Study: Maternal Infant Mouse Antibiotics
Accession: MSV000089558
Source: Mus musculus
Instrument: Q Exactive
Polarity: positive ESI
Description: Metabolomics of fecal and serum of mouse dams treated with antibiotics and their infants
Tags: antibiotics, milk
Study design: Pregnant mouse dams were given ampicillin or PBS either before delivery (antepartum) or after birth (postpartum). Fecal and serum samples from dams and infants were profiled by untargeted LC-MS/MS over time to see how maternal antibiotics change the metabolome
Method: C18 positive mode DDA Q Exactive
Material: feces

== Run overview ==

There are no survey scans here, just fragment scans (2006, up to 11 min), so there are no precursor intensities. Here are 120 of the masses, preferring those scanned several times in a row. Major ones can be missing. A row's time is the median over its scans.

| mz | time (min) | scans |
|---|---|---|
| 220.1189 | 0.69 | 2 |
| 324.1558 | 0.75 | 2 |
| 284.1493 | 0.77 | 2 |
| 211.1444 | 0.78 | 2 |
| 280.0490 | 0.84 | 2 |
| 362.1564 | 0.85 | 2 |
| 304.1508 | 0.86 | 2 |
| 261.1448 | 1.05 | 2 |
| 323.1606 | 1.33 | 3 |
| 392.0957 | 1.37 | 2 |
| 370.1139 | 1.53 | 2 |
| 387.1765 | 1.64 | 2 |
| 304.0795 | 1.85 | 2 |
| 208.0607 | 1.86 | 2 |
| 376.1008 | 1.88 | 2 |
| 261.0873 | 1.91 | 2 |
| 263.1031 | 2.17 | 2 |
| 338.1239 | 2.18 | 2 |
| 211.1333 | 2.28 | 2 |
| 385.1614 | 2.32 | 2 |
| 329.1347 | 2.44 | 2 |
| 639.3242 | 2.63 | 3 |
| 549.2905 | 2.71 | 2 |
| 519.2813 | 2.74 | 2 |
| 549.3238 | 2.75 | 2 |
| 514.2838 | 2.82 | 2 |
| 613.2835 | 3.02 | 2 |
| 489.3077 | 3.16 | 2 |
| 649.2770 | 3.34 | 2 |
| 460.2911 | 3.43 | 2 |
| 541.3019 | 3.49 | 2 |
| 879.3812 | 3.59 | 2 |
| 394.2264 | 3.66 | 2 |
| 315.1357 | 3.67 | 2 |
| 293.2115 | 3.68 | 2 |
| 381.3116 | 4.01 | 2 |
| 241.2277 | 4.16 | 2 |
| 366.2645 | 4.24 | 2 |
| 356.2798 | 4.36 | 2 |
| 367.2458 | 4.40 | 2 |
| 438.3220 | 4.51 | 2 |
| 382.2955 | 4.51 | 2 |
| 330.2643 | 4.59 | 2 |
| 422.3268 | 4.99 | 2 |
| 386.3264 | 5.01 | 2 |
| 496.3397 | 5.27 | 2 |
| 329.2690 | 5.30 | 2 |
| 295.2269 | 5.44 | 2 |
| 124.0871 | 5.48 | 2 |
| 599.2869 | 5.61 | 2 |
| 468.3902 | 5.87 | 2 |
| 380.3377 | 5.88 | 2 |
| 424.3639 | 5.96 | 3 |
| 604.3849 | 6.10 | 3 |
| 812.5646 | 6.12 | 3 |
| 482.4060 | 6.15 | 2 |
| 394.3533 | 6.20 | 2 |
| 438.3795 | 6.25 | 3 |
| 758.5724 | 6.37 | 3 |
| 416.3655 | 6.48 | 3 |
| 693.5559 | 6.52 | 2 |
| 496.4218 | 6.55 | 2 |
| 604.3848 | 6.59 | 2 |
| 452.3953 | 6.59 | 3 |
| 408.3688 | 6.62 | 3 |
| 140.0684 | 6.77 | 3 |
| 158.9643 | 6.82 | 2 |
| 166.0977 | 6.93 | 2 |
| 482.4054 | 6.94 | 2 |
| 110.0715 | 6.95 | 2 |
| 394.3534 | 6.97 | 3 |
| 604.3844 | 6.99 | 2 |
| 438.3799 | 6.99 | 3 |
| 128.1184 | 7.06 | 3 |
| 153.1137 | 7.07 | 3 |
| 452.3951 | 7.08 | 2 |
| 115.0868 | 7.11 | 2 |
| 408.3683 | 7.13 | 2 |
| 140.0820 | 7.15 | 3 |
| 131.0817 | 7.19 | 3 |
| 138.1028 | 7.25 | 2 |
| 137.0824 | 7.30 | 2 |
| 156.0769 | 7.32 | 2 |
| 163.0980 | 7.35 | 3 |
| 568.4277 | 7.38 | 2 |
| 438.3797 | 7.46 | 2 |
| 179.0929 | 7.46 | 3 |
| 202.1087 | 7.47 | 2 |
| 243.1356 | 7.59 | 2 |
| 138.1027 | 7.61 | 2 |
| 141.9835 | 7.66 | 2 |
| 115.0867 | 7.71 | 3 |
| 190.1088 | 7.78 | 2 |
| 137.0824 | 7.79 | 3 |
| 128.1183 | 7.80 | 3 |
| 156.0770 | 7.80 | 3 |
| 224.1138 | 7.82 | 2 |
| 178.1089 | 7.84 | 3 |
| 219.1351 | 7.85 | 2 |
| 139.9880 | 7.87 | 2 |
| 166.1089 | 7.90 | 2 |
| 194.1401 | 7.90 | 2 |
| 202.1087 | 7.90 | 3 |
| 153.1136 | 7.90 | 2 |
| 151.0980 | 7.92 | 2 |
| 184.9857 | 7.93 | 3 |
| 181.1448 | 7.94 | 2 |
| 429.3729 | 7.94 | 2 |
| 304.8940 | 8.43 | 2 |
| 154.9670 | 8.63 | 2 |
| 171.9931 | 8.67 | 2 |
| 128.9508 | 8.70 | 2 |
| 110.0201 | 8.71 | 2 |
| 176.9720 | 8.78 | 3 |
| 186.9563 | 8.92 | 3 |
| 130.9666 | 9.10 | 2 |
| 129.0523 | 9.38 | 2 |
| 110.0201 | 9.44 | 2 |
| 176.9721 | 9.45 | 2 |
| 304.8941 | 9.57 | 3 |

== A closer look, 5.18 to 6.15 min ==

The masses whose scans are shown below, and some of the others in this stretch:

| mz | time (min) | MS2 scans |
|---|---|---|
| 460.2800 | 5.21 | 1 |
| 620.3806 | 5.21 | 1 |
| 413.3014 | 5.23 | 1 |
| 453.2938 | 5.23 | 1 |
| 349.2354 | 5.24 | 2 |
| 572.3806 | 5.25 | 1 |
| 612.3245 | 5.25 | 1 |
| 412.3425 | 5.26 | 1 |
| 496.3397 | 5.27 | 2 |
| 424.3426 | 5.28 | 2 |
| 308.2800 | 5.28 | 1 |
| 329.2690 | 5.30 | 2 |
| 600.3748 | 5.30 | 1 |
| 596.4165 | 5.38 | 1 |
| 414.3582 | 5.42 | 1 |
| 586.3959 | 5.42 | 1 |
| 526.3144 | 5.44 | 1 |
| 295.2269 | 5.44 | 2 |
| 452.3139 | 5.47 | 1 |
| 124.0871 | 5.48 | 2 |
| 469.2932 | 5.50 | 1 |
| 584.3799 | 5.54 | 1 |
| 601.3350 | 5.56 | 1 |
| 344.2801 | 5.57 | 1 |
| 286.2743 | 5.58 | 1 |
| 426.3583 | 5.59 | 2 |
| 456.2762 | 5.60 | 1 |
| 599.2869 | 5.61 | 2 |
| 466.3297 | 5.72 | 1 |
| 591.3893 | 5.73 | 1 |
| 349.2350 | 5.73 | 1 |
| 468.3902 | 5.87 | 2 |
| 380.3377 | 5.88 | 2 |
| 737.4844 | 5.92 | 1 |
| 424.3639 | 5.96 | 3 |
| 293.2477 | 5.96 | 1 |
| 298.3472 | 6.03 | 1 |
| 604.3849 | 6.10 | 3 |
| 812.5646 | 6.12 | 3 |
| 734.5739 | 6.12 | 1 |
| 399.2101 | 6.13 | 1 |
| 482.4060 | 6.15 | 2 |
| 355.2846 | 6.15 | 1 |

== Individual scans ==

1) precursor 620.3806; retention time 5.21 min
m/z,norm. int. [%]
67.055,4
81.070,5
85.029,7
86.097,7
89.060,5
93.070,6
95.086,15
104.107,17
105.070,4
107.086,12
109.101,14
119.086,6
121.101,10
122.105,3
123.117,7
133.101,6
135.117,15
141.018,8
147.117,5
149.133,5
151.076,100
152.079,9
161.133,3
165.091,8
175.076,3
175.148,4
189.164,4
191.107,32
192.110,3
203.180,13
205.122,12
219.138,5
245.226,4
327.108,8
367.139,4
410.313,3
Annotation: Ion C34H54NO9+, likely [M+NH4]+ of C34H50O9; structure open. (p = 0.94).
Fragment ions: 327.108 C15H19O8+; 245.226 C18H29+; 219.138 C14H19O2+; 205.122 C13H17O2+; 203.180 C15H23+; 191.107 C12H15O2+; 189.164 C14H21+; 165.091 C10H13O2+; 151.076 C9H11O2+; 149.133 C11H17+; 147.117 C11H15+; 141.018 C6H5O4+; 135.117 C10H15+; 133.101 C10H13+; 123.117 C9H15+; 121.101 C9H13+; 119.086 C9H11+; 109.101 C8H13+; 107.086 C8H11+; 105.070 C8H9+; 95.086 C7H11+; 93.070 C7H9+; 85.029 C4H5O2+; 81.070 C6H9+

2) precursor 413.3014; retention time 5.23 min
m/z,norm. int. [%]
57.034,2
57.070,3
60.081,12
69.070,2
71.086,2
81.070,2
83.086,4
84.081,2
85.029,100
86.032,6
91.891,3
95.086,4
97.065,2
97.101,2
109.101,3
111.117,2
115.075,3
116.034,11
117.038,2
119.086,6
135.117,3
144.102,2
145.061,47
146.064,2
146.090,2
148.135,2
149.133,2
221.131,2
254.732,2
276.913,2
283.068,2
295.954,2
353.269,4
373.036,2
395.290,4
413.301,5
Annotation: Best ion formula, uncertain: C22H41N2O5+. (p = 0.59).
Fragment ions: 413.301 C22H41N2O5+ precursor; 395.290 C22H39N2O4+ loss of H2O; 353.269 C21H37O4+ loss of CH4N2O; 145.061 C5H9N2O3+; 119.086 C9H11+; 116.034 C4H6NO3+; 95.086 C7H11+; 85.029 C4H5O2+; 83.086 C6H11+; 60.081 C3H10N+

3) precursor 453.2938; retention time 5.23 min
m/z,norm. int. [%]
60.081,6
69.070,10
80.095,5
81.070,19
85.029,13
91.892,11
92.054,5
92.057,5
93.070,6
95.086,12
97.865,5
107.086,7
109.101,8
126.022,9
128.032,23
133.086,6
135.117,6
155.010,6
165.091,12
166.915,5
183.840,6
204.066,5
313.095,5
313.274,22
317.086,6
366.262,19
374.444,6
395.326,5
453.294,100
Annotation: Ion C22H42N2NaO6+, likely [M+Na]+ of C22H42N2O6; structure open. (p = 0.93). Likely class: Carboxylic acids and derivatives. Another ion of the same compound would help confirm this.
Fragment ions: 453.294 C22H42N2NaO6+ precursor; 366.262 C19H37NNaO4+ loss of C3H5NO2; 313.274 C19H37O3+; 204.066 C11H10NO3+; 165.091 C10H13O2+; 135.117 C10H15+; 128.032 C3H7NNaO3+; 109.101 C8H13+; 107.086 C8H11+; 95.086 C7H11+; 93.070 C7H9+; 85.029 C4H5O2+; 81.070 C6H9+; 69.070 C5H9+; 60.081 C3H10N+

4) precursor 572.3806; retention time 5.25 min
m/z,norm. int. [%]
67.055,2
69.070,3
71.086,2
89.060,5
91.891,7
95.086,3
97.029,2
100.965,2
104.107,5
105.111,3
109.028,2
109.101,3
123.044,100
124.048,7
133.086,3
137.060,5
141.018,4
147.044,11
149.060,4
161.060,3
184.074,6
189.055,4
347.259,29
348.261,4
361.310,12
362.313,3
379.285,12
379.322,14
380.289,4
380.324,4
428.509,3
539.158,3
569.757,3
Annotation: Small ions: 123.044 C7H7O2+, 104.107 C5H14NO+.

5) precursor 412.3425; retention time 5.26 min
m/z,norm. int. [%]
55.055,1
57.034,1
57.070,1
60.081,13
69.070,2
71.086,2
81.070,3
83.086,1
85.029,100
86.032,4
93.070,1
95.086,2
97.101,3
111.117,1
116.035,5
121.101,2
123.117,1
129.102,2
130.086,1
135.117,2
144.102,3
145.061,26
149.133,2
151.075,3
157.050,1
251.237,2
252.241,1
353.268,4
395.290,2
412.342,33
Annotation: Lipid: CAR 17:1 (C24H45NO4, [M+H]+). Double-bond position and branching are not determined.
Fragment ions: 412.342 C24H46NO4+ precursor; 116.035 C4H6NO3+; 85.029 C4H5O2+; 60.081 C3H10N+

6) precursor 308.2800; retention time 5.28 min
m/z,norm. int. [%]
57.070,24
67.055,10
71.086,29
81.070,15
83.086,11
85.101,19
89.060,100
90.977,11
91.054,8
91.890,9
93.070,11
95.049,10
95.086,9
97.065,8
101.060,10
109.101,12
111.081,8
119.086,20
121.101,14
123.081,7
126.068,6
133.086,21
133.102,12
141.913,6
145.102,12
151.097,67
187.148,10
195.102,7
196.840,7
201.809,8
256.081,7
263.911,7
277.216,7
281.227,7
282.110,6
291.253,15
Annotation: Best ion formula, uncertain: C16H38NO4+. (p = 0.64).
Structure candidates for C16H34O4 [M+NH4]+, most likely first: 2-[2-(2-decoxyethoxy)ethoxy]ethanol, CCCCCCCCCCOCCOCCOCCO, p=0.45; not listed, p=0.55
Fragment ions: 291.253 C16H35O4+ loss of NH3; 151.097 C6H15O4+; 133.102 C10H13+; 123.081 C8H11O+; 121.101 C9H13+; 119.086 C9H11+; 111.081 C7H11O+; 109.101 C8H13+; 101.060 C5H9O2+; 97.065 C6H9O+; 95.086 C7H11+; 95.049 C6H7O+; 93.070 C7H9+; 91.054 C7H7+; 85.101 C6H13+; 83.086 C6H11+; 81.070 C6H9+; 71.086 C5H11+; 67.055 C5H7+; 57.070 C4H9+

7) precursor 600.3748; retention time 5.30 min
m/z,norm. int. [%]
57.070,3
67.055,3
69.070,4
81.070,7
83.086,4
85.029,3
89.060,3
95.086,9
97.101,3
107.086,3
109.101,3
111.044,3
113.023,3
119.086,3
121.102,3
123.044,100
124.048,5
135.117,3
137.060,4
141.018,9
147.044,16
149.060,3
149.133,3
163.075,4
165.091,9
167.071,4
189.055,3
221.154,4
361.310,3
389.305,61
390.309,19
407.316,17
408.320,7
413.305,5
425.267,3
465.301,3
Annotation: Ion C31H54NO10+, likely [M+NH4]+ of C31H50O10; structure open. (p = 0.92).
Fragment ions: 407.316 C25H43O4+; 389.305 C25H41O3+; 221.154 C14H21O2+; 165.091 C10H13O2+; 147.044 C9H7O2+; 141.018 C6H5O4+; 137.060 C8H9O2+; 123.044 C7H7O2+; 95.086 C7H11+; 81.070 C6H9+

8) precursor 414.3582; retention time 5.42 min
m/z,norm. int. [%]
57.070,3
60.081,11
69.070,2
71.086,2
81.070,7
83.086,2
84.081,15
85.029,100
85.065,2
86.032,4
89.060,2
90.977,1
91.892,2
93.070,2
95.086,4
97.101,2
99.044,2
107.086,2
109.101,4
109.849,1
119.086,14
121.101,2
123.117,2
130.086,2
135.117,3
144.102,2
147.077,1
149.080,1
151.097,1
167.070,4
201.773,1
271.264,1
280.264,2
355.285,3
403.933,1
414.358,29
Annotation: [M+H]+ of CAR 17:0, C24H47NO4 (rule-based lipid annotation). Branching and the place of the chain on the backbone are not determined.
Fragment ions: 414.358 C24H48NO4+ precursor; 167.070 C9H11O3+; 119.086 C9H11+; 85.029 C4H5O2+; 84.081 C5H10N+; 81.070 C6H9+; 60.081 C3H10N+

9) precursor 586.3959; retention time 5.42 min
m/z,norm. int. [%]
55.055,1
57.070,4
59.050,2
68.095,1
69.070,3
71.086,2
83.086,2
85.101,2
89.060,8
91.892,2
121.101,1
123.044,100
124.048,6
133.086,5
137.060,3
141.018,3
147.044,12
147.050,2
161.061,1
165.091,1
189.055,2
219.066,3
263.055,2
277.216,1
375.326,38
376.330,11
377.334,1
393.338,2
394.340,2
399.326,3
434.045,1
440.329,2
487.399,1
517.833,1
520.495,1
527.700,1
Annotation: Ion C31H56NO9+, likely [M+NH4]+ of C31H52O9; structure open. (p = 0.92).
Fragment ions: 375.326 C25H43O2+; 147.044 C9H7O2+; 123.044 C7H7O2+; 57.070 C4H9+

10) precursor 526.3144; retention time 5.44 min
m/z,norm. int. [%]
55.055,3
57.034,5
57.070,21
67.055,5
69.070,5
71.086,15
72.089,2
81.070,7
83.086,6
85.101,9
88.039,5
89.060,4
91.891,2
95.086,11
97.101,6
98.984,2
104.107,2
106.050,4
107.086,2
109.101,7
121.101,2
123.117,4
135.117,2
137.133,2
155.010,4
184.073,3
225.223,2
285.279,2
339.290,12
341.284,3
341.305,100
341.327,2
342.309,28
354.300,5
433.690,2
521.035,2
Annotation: Ion formula C24H49NO9P+; adduct and structure open. (p = 1.00). Likely class: Glycerophospholipids.
Fragment ions: 354.300 C21H40NO3+; 341.305 C21H41O3+; 339.290 C21H39O3+; 109.101 C8H13+; 97.101 C7H13+; 95.086 C7H11+; 88.039 C3H6NO2+; 85.101 C6H13+; 83.086 C6H11+; 81.070 C6H9+; 71.086 C5H11+; 69.070 C5H9+; 67.055 C5H7+; 57.070 C4H9+; 57.034 C3H5O+

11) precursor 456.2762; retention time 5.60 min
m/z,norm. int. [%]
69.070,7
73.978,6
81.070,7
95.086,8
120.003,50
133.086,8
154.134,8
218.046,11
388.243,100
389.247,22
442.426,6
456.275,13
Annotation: Ion formula C22H43NNaO5S+; adduct and structure open. Another ion of the same compound would help confirm this.

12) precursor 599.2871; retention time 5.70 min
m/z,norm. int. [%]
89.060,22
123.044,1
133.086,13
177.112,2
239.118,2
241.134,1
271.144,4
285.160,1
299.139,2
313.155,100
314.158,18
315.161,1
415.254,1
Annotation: Tentatively C=CC1=C(C)C(=Cc2[nH]c(Cc3[nH]c(C=C4NC(=O)C(C)=C4C=C)c(C)c3CCC(=O)O)c(CCC(=O)OC)c2C)NC1=O or a related isomer (C34H38N4O6, [M+H]+). (p = 0.52). Likely class: Tetrapyrroles and derivatives.
Structure candidates for C34H38N4O6 [M+H]+, most likely first: C=CC1=C(C)C(=Cc2[nH]c(Cc3[nH]c(C=C4NC(=O)C(C)=C4C=C)c(C)c3CCC(=O)O)c(CCC(=O)OC)c2C)NC1=O, p=0.16; C=CC1=C(C)C(=O)NC1=Cc1[nH]c(C(C)c2[nH]c(C=C3NC(=O)C(C)=C3C=C)c(C)c2CCC(=O)O)c(CCC(=O)O)c1C, p=0.08; C=CC1=C(C)C(=Cc2[nH]c(Cc3[nH]c(C=C4NC(=O)C(C)=C4C=C)c(C)c3CCC(=O)OC)c(CCC(=O)O)c2C)NC1=O, p=0.06; C=CC1=C(C)C(=O)NC1=Cc1[nH]c(Cc2[nH]c(C=C3NC(=O)C(C)=C3C=C)c(C)c2CCC(=O)OC)c(CCC(=O)O)c1C, p=0.05; C=CC1=C(C)C(=Cc2[nH]c(C(C)c3[nH]c(C=C4NC(=O)C(C)=C4C=C)c(C)c3CCC(=O)O)c(CCC(=O)O)c2C)NC1=O (in silico), p=0.04; not listed, p=0.61
Fragment ions: 313.155 C18H21N2O3+

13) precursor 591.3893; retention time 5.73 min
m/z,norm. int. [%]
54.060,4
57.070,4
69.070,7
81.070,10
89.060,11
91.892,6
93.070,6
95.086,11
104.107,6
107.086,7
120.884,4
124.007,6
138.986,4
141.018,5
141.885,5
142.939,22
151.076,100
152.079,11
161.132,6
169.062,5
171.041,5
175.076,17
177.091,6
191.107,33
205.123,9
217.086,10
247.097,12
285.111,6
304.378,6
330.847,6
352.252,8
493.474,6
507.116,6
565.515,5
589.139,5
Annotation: Best ion formula, uncertain: C34H55O8+. (p = 0.70).
Fragment ions: 247.097 C14H15O4+; 217.086 C13H13O3+; 205.123 C13H17O2+; 191.107 C12H15O2+; 177.091 C11H13O2+; 175.076 C11H11O2+; 161.132 C12H17+; 151.076 C9H11O2+; 141.018 C6H5O4+; 107.086 C8H11+; 95.086 C7H11+; 93.070 C7H9+; 81.070 C6H9+; 69.070 C5H9+; 57.070 C4H9+

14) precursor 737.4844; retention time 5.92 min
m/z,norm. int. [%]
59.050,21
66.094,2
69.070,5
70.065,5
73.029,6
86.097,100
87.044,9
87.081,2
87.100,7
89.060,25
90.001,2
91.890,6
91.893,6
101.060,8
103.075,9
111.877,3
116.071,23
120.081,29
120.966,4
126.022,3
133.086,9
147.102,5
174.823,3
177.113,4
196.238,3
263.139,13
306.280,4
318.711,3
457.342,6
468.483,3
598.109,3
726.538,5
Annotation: Small ions: 133.086 C6H13O3+, 120.081 C8H10N+, 116.071 C5H10NO2+, 103.075 C5H11O2+, 101.060 C5H9O2+, 89.060 C4H9O2+, 87.044 C4H7O2+, 86.097 C5H12N+, 73.029 C3H5O2+, 69.070 C5H9+, 59.050 C3H7O+. Commonly read as 120.081 (phenylalanine immonium), 89.060 (polyethylene glycol unit), 86.097 (leucine or isoleucine immonium), though other structures fit.

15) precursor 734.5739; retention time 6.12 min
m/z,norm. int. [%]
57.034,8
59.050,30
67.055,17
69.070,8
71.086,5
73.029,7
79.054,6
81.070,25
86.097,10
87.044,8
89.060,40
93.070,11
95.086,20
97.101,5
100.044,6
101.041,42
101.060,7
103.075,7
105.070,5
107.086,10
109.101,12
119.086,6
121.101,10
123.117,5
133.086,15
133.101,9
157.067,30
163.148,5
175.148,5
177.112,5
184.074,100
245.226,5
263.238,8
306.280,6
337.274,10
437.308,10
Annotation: Small ions: 133.101 C10H13+, 133.086 C6H13O3+, 123.117 C9H15+, 121.101 C9H13+, 119.086 C9H11+, 109.101 C8H13+, 107.086 C8H11+, 103.075 C5H11O2+, 101.060 C5H9O2+, 95.086 C7H11+, 93.070 C7H9+, 89.060 C4H9O2+, 87.044 C4H7O2+, 86.097 C5H12N+, 81.070 C6H9+, 79.054 C6H7+, 73.029 C3H5O2+, 71.086 C5H11+, 69.070 C5H9+, 67.055 C5H7+, 59.050 C3H7O+, 57.034 C3H5O+. Commonly read as 89.060 (polyethylene glycol unit), though other structures fit.

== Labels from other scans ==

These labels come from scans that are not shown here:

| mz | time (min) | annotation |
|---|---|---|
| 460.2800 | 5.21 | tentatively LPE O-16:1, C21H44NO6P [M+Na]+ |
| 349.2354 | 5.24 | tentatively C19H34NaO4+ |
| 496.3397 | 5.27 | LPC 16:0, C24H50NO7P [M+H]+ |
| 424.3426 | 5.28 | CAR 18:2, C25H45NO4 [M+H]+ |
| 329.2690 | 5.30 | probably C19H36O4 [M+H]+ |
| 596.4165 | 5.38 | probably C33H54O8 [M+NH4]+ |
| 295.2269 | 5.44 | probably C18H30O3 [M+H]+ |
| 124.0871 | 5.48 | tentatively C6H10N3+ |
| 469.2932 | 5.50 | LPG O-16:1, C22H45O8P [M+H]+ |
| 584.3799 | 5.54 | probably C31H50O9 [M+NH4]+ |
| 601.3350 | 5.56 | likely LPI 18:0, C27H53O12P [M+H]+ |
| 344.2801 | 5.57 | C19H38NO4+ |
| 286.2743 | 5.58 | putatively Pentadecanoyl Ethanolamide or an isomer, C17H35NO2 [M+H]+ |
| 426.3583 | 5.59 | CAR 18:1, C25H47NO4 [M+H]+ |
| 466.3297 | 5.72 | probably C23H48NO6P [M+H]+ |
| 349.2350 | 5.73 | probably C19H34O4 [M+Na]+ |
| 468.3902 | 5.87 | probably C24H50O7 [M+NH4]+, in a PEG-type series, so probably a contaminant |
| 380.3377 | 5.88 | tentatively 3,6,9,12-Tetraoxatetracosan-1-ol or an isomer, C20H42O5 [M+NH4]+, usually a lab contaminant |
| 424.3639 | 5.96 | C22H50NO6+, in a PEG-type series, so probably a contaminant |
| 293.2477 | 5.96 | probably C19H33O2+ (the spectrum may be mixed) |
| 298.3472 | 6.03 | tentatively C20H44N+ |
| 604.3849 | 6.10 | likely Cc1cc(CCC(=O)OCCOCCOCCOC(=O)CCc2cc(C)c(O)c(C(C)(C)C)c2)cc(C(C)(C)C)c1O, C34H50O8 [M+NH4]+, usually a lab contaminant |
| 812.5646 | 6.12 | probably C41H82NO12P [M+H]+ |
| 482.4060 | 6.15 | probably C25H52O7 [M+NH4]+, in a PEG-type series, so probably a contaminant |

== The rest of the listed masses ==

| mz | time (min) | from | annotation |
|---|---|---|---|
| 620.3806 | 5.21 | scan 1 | probably C34H50O9 [M+NH4]+ |
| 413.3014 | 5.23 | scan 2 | tentatively C22H41N2O5+ |
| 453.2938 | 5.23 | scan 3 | probably C22H42N2O6 [M+Na]+ |
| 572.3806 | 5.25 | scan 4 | unlabelled |
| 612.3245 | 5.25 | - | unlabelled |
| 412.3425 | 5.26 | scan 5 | CAR 17:1, C24H45NO4 [M+H]+ |
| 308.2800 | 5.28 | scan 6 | tentatively C16H38NO4+ |
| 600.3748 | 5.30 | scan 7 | probably C31H50O10 [M+NH4]+ |
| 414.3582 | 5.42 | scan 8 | CAR 17:0, C24H47NO4 [M+H]+ |
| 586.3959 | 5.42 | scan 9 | probably C31H52O9 [M+NH4]+ |
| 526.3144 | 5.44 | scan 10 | C24H49NO9P+ |
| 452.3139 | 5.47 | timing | probably [M+K]+ of the molecule that gives 414.3582 (CAR 17:0) |
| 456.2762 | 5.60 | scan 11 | probably C22H43NNaO5S+ |
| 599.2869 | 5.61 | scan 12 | tentatively C=CC1=C(C)C(=Cc2[nH]c(Cc3[nH]c(C=C4NC(=O)C(C)=C4C=C)c(C)c3CCC(=O)O)c(CCC(=O)OC)c2C)NC1=O or an isomer, C34H38N4O6 [M+H]+ |
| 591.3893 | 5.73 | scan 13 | tentatively C34H55O8+ |
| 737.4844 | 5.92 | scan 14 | unlabelled |
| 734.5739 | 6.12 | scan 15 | unlabelled |
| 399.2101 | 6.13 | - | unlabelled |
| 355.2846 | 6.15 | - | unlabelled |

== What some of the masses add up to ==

- At 5.42 min, 2 masses probably come from one molecule, CAR 17:0 (C24H47NO4): 414.3582 [M+H]+ and 452.3139 [M+K]+.